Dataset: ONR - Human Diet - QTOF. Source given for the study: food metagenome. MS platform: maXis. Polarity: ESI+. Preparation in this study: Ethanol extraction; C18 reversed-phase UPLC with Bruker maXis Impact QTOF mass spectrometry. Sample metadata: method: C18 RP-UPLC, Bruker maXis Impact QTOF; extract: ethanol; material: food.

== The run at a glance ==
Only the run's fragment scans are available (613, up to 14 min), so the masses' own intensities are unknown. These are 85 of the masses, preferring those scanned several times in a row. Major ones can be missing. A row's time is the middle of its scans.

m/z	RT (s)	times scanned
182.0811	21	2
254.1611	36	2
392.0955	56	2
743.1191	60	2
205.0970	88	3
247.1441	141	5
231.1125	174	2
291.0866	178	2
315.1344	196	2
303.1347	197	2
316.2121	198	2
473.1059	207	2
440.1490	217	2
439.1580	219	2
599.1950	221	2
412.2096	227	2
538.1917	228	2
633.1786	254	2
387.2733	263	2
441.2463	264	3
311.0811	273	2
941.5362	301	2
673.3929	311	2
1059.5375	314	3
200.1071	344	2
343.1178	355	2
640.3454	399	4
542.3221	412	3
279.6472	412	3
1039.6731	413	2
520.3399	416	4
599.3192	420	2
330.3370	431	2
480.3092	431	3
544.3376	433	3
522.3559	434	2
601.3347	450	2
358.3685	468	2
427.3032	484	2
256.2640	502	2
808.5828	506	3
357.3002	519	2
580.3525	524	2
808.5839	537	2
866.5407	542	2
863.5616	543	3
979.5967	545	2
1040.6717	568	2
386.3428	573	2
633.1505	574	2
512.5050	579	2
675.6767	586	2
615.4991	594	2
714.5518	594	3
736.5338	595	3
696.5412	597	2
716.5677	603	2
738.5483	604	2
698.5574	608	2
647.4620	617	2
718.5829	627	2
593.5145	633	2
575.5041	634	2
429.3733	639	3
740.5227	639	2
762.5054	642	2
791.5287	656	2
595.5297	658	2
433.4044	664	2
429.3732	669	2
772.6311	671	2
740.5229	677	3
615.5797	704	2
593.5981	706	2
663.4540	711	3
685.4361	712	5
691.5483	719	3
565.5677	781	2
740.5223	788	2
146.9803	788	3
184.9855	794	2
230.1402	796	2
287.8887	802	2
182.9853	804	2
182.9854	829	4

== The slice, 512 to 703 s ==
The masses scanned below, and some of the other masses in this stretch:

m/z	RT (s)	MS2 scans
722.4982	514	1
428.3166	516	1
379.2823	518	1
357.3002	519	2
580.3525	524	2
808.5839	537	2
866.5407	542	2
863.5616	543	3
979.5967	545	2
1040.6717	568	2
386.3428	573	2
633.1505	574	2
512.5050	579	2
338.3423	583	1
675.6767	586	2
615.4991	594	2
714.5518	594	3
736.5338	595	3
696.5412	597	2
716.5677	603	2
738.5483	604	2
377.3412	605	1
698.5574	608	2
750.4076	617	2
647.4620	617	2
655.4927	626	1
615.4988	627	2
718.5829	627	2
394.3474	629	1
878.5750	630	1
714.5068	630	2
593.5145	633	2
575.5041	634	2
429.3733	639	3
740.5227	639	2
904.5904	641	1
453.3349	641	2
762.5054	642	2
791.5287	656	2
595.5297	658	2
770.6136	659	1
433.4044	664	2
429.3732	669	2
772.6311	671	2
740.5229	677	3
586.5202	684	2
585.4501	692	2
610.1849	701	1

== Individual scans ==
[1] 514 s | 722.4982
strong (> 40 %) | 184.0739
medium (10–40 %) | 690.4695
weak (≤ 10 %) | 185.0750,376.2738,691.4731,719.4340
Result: Likely formula C37H72NO10P ([M+H]+, ion C37H73NO10P+). Estimated probability 0.98.
Peak assignments:
  184.0739: C5H15NO4P+
  690.4695: C36H69NO9P+ (loss of CH4O)

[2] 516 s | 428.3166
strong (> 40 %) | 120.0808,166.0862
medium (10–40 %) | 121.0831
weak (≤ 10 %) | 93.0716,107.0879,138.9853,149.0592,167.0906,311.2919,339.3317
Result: A weak lead: FA 18:2 amide of phenylalanine, C27H41NO3, [M+H]+. Estimated probability 0.67.
Peak assignments:
  120.0808: C8H10N+
  149.0592: C9H9O2+
  166.0862: C9H12NO2+

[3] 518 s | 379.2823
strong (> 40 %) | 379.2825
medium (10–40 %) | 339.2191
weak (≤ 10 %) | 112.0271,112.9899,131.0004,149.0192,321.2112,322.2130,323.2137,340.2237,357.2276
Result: The ion is C21H40NaO4+. This ion alone may not settle the call.

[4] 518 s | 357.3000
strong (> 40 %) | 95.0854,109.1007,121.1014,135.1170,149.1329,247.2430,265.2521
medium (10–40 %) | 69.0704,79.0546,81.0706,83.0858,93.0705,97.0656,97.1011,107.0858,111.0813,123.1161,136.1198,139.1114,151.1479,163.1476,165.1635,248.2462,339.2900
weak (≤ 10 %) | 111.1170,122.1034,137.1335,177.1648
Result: C21H40O4, seen as [M+H]+: MG 18:1. Class: monoacylglycerol.
Peak assignments:
  81.0706: C6H9+
  83.0858: C6H11+
  93.0705: C7H9+
  95.0854: C7H11+
  97.0656: C6H9O+
  97.1011: C7H13+
  107.0858: C8H11+
  109.1007: C8H13+
  111.0813: C7H11O+
  111.1170: C8H15+
  121.1014: C9H13+
  123.1161: C9H15+
  135.1170: C10H15+
  137.1335: C10H17+
  139.1114: C9H15O+
  149.1329: C11H17+
  151.1479: C11H19+
  163.1476: C12H19+
  165.1635: C12H21+
  247.2430: C18H31+
  265.2521: C18H33O+ (loss of C3H8O3)
  339.2900: C21H39O3+ (loss of H2O)

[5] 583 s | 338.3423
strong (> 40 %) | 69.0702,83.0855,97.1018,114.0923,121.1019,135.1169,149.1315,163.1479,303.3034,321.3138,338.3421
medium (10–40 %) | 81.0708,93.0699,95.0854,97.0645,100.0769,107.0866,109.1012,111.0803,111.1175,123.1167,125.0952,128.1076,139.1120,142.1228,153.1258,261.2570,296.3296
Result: Lipid FA 22:1 amide (C22H43NO, [M+H]+); chains and positions are not fixed. Estimated probability 0.94.
Peak assignments:
  69.0702: C5H9+
  81.0708: C6H9+
  83.0855: C6H11+
  93.0699: C7H9+
  95.0854: C7H11+
  97.0645: C6H9O+
  97.1018: C7H13+
  109.1012: C8H13+
  111.0803: C7H11O+
  111.1175: C8H15+
  114.0923: C6H12NO+
  121.1019: C9H13+
  123.1167: C9H15+
  125.0952: C8H13O+
  128.1076: C7H14NO+
  135.1169: C10H15+
  139.1120: C9H15O+
  142.1228: C8H16NO+
  149.1315: C11H17+
  163.1479: C12H19+
  261.2570: C19H33+
  338.3421: precursor

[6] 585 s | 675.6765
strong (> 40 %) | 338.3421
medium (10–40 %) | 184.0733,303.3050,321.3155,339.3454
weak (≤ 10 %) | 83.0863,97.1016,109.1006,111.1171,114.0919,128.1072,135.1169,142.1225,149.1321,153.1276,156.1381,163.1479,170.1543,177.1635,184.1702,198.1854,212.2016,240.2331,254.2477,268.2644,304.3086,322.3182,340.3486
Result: Comes out with scan 5, and together they fit one molecule, C22H43NO, as [M+H]+ there and [2M+H]+ here. So this ion is probably C44H87N2O2+.
Peak assignments:
  97.1016: C7H13+
  135.1169: C10H15+
  149.1321: C11H17+
  303.3050: C22H39+
  321.3155: C22H41O+
  338.3421: C22H44NO+

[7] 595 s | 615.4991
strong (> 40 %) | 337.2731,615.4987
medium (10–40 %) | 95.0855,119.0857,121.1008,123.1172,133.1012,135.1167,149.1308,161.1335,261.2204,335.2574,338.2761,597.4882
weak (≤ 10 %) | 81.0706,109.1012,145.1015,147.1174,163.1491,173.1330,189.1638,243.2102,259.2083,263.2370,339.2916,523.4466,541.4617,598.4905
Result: The ion is C39H67O5+. Estimated probability 1.00. Class: Glycerolipids.
Peak assignments:
  81.0706: C6H9+
  95.0855: C7H11+
  109.1012: C8H13+
  119.0857: C9H11+
  121.1008: C9H13+
  123.1172: C9H15+
  133.1012: C10H13+
  135.1167: C10H15+
  145.1015: C11H13+
  147.1174: C11H15+
  163.1491: C12H19+
  173.1330: C13H17+
  189.1638: C14H21+
  243.2102: C18H27+
  261.2204: C18H29O+
  263.2370: C18H31O+
  335.2574: C21H35O3+
  337.2731: C21H37O3+
  541.4617: C36H61O3+ (loss of C3H6O2)
  597.4882: C39H65O4+ (loss of H2O)
  615.4987: precursor

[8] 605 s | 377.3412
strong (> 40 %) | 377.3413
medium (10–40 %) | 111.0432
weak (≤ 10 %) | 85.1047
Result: Likely formula C25H44O2 ([M+H]+, ion C25H45O2+). A better scan would help confirm this. Estimated probability 0.78.
Candidates for C25H44O2 [M+H]+, with the chance of each:
  4-nonadecoxyphenol, CCCCCCCCCCCCCCCCCCCOc1ccc(O)cc1: 26%
  3-nonadecoxyphenol, CCCCCCCCCCCCCCCCCCCOc1cccc(O)c1: 13%
  5-Nonadecylresorcinol, CCCCCCCCCCCCCCCCCCCc1cc(O)cc(O)c1: 3%
  3-(5-pentyltetradecoxy)phenol, CCCCCCCCCC(CCCCC)CCCCOc1cccc(O)c1: 3%
  2-decoxy-5-nonylphenol, CCCCCCCCCCOc1ccc(CCCCCCCCC)cc1O: 3%
  other: 52%
Peak assignments:
  111.0432: C6H7O2+
  377.3413: precursor

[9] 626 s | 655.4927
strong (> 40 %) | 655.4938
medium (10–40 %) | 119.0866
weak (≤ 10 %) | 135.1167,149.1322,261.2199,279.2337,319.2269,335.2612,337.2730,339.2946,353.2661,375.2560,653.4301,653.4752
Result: Ion formula probably C39H68NaO6+. A better scan would help confirm this.

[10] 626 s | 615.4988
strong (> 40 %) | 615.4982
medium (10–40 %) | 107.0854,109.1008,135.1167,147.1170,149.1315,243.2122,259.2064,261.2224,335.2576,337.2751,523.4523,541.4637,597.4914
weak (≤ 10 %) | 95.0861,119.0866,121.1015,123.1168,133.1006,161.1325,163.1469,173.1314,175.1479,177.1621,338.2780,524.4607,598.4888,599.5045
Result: The ion is C39H67O5+.

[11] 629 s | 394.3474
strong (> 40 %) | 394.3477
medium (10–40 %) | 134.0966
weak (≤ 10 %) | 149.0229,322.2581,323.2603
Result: Tentatively DODPA, CC(C)(C)CC(C)(C)c1ccc(Nc2ccc(C(C)(C)CC(C)(C)C)cc2)cc1 (C28H43N, [M+H]+). Estimated probability 0.69. Class: Benzene and substituted derivatives.
Candidates for C28H43N [M+H]+, with the chance of each:
  DODPA, CC(C)(C)CC(C)(C)c1ccc(Nc2ccc(C(C)(C)CC(C)(C)C)cc2)cc1: 69%
  CCCCCC(C)(C)c1ccc(Nc2ccc(C(C)(C)CCCCC)cc2)cc1: 12%
  CCC(C)(C)C(C)(C)c1ccc(Nc2ccc(C(C)(C)C(C)(C)CC)cc2)cc1: 4%
  other: 15%
Peak assignments:
  134.0966: C9H12N+
  323.2603: C23H33N+•
  394.3477: precursor

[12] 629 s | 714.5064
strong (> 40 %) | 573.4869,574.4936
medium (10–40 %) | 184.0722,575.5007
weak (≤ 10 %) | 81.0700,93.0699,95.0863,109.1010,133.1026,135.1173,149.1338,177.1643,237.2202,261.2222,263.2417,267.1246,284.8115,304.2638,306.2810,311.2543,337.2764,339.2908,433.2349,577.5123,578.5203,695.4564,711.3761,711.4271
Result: The ion is C39H73NO8P+. Estimated probability 1.00. Class: Glycerophospholipids.
Peak assignments:
  81.0700: C6H9+
  95.0863: C7H11+
  109.1010: C8H13+
  135.1173: C10H15+
  261.2222: C18H29O+
  573.4869: C37H65O4+
  574.4936: C37H66O4+•

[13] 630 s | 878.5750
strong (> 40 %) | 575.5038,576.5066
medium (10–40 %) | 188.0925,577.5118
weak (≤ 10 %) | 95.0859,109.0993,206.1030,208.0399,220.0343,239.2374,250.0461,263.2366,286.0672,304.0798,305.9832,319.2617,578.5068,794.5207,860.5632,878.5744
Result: Tentatively CCCCCC=CCC=CCCCCCCCC(=O)OC(COC(=O)CCCCCCCCCCCCCCC)COP(=O)(O)OCCNCC1(O)OCC(O)C(O)C1O or a related isomer (C45H84NO13P, [M+H]+). Estimated probability 0.59. Class: Glycerophospholipids.
Peak assignments:
  188.0925: C8H14NO4+
  239.2374: C16H31O+
  575.5038: C37H67O4+
  860.5632: C45H83NO12P+ (loss of H2O)
  878.5744: precursor

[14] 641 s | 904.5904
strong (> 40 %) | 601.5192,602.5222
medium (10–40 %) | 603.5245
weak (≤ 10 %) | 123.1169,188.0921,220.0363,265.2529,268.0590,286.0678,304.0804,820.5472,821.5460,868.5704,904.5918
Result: The ion is C47H87NO13P+. Estimated probability 0.95. Class: Glycerophospholipids.
Peak assignments:
  188.0921: C8H14NO4+
  220.0363: C7H11NO5P+
  286.0678: C8H17NO8P+
  601.5192: C39H69O4+
  820.5472: C46H79NO9P+
  904.5918: precursor

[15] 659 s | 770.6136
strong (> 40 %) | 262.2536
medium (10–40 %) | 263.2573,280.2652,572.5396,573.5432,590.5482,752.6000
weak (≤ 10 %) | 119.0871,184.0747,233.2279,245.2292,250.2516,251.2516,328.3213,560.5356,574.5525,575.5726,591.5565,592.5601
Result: Lipid HexCer 38:2;O3 (C44H83NO9, [M+H]+); chains and positions are not fixed. Estimated probability 0.99.
Peak assignments:
  184.0747: C12H10NO+
  262.2536: C18H32N+
  328.3213: C20H42NO2+
  572.5396: C38H70NO2+

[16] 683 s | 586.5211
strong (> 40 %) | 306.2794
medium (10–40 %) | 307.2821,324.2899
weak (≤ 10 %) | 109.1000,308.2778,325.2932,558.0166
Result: Likely formula C38H67NO3 ([M+H]+, ion C38H68NO3+). Estimated probability 0.94. Class: Fatty Acyls.
Candidates for C38H67NO3 [M+H]+, with the chance of each:
  CCCCCC=CCC=CCCCCCCCC(=O)NCCOC(=O)CCCCCCCC=CCC=CCCCCC (in silico): 18%
  CCCCCC=CCC=CCCCCCCCC(=O)N(CCO)C(=O)CCCCCCCC=CCC=CCCCCC: 4%
  other: 78%
Peak assignments:
  306.2794: C20H36NO+
  324.2899: C20H38NO2+

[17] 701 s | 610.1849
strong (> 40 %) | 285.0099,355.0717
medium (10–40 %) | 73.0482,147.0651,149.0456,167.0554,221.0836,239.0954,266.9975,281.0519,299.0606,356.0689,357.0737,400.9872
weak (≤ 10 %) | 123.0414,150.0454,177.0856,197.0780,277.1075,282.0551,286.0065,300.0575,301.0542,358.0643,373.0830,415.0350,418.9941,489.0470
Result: Fragments with one fitting formula: 149.0456 C6H5N4O+, 147.0651 C6H11O4+. Formula: undetermined. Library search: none.

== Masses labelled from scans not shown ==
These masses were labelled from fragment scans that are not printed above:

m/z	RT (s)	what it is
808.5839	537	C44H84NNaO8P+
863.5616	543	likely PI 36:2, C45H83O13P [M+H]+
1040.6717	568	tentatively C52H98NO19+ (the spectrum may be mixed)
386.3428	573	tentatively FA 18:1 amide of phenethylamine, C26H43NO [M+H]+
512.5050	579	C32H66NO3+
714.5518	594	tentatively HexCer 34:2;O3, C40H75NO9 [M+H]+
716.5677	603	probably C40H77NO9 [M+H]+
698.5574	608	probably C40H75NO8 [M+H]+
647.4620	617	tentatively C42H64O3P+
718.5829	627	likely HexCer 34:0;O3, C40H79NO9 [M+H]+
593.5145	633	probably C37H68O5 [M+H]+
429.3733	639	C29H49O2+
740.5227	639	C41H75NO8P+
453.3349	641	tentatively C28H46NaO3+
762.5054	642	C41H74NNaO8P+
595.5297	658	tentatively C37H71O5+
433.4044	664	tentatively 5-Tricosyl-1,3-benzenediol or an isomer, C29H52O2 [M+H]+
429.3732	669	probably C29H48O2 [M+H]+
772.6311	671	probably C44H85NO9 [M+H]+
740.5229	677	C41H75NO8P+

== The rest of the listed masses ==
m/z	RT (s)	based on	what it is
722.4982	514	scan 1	probably C37H72NO10P [M+H]+
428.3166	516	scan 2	tentatively FA 18:2 amide of phenylalanine, C27H41NO3 [M+H]+
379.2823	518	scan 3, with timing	probably [M+Na]+ of the molecule that gives 357.3002 (putatively MG 18:1)
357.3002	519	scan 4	putatively MG 18:1, C21H40O4 [M+H]+
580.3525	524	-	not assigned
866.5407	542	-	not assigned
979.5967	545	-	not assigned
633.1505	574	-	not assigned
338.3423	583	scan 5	FA 22:1 amide, C22H43NO [M+H]+, usually a lab contaminant
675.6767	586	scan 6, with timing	probably [2M+H]+ of the molecule that gives 338.3423 (FA 22:1 amide), usually a lab contaminant
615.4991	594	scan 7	C39H67O5+
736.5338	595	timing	probably [M+Na]+ of the molecule that gives 714.5518 (tentatively HexCer 34:2;O3)
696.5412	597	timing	probably [M+H-H2O]+ of the molecule that gives 714.5518 (tentatively HexCer 34:2;O3)
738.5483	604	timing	probably [M+Na]+ of the molecule that gives 716.5677 (C40H77NO9)
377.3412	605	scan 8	probably C25H44O2 [M+H]+
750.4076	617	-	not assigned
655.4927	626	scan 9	tentatively C39H68NaO6+
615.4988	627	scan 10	probably C39H67O5+
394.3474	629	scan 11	tentatively DODPA, C28H43N [M+H]+, usually a lab contaminant
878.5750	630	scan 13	tentatively CCCCCC=CCC=CCCCCCCCC(=O)OC(COC(=O)CCCCCCCCCCCCCCC)COP(=O)(O)OCCNCC1(O)OCC(O)C(O)C1O or an isomer, C45H84NO13P [M+H]+
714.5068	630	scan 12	C39H73NO8P+
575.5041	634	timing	probably [M+H-H2O]+ of the molecule that gives 593.5145 (C37H68O5)
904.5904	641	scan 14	C47H87NO13P+
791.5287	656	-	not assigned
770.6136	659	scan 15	HexCer 38:2;O3, C44H83NO9 [M+H]+
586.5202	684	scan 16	probably C38H67NO3 [M+H]+
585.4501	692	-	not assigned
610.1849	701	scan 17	not assigned

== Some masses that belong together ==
- At 519 s, 2 masses probably come from one molecule, putatively MG 18:1 (C21H40O4): 357.3002 [M+H]+ and 379.2823 [M+Na]+.
- At 583 s, 2 masses probably come from one molecule, FA 22:1 amide (C22H43NO), usually a lab contaminant: 338.3423 [M+H]+ and 675.6767 [2M+H]+.
- At 594 s, 3 masses probably come from one molecule, tentatively HexCer 34:2;O3 (C40H75NO9): 714.5518 [M+H]+, 736.5338 [M+Na]+ and 696.5412 [M+H-H2O]+.
- At 603 s, 2 masses probably come from one molecule, C40H77NO9: 716.5677 [M+H]+ and 738.5483 [M+Na]+.
- At 633 s, 2 masses probably come from one molecule, C37H68O5: 593.5145 [M+H]+ and 575.5041 [M+H-H2O]+.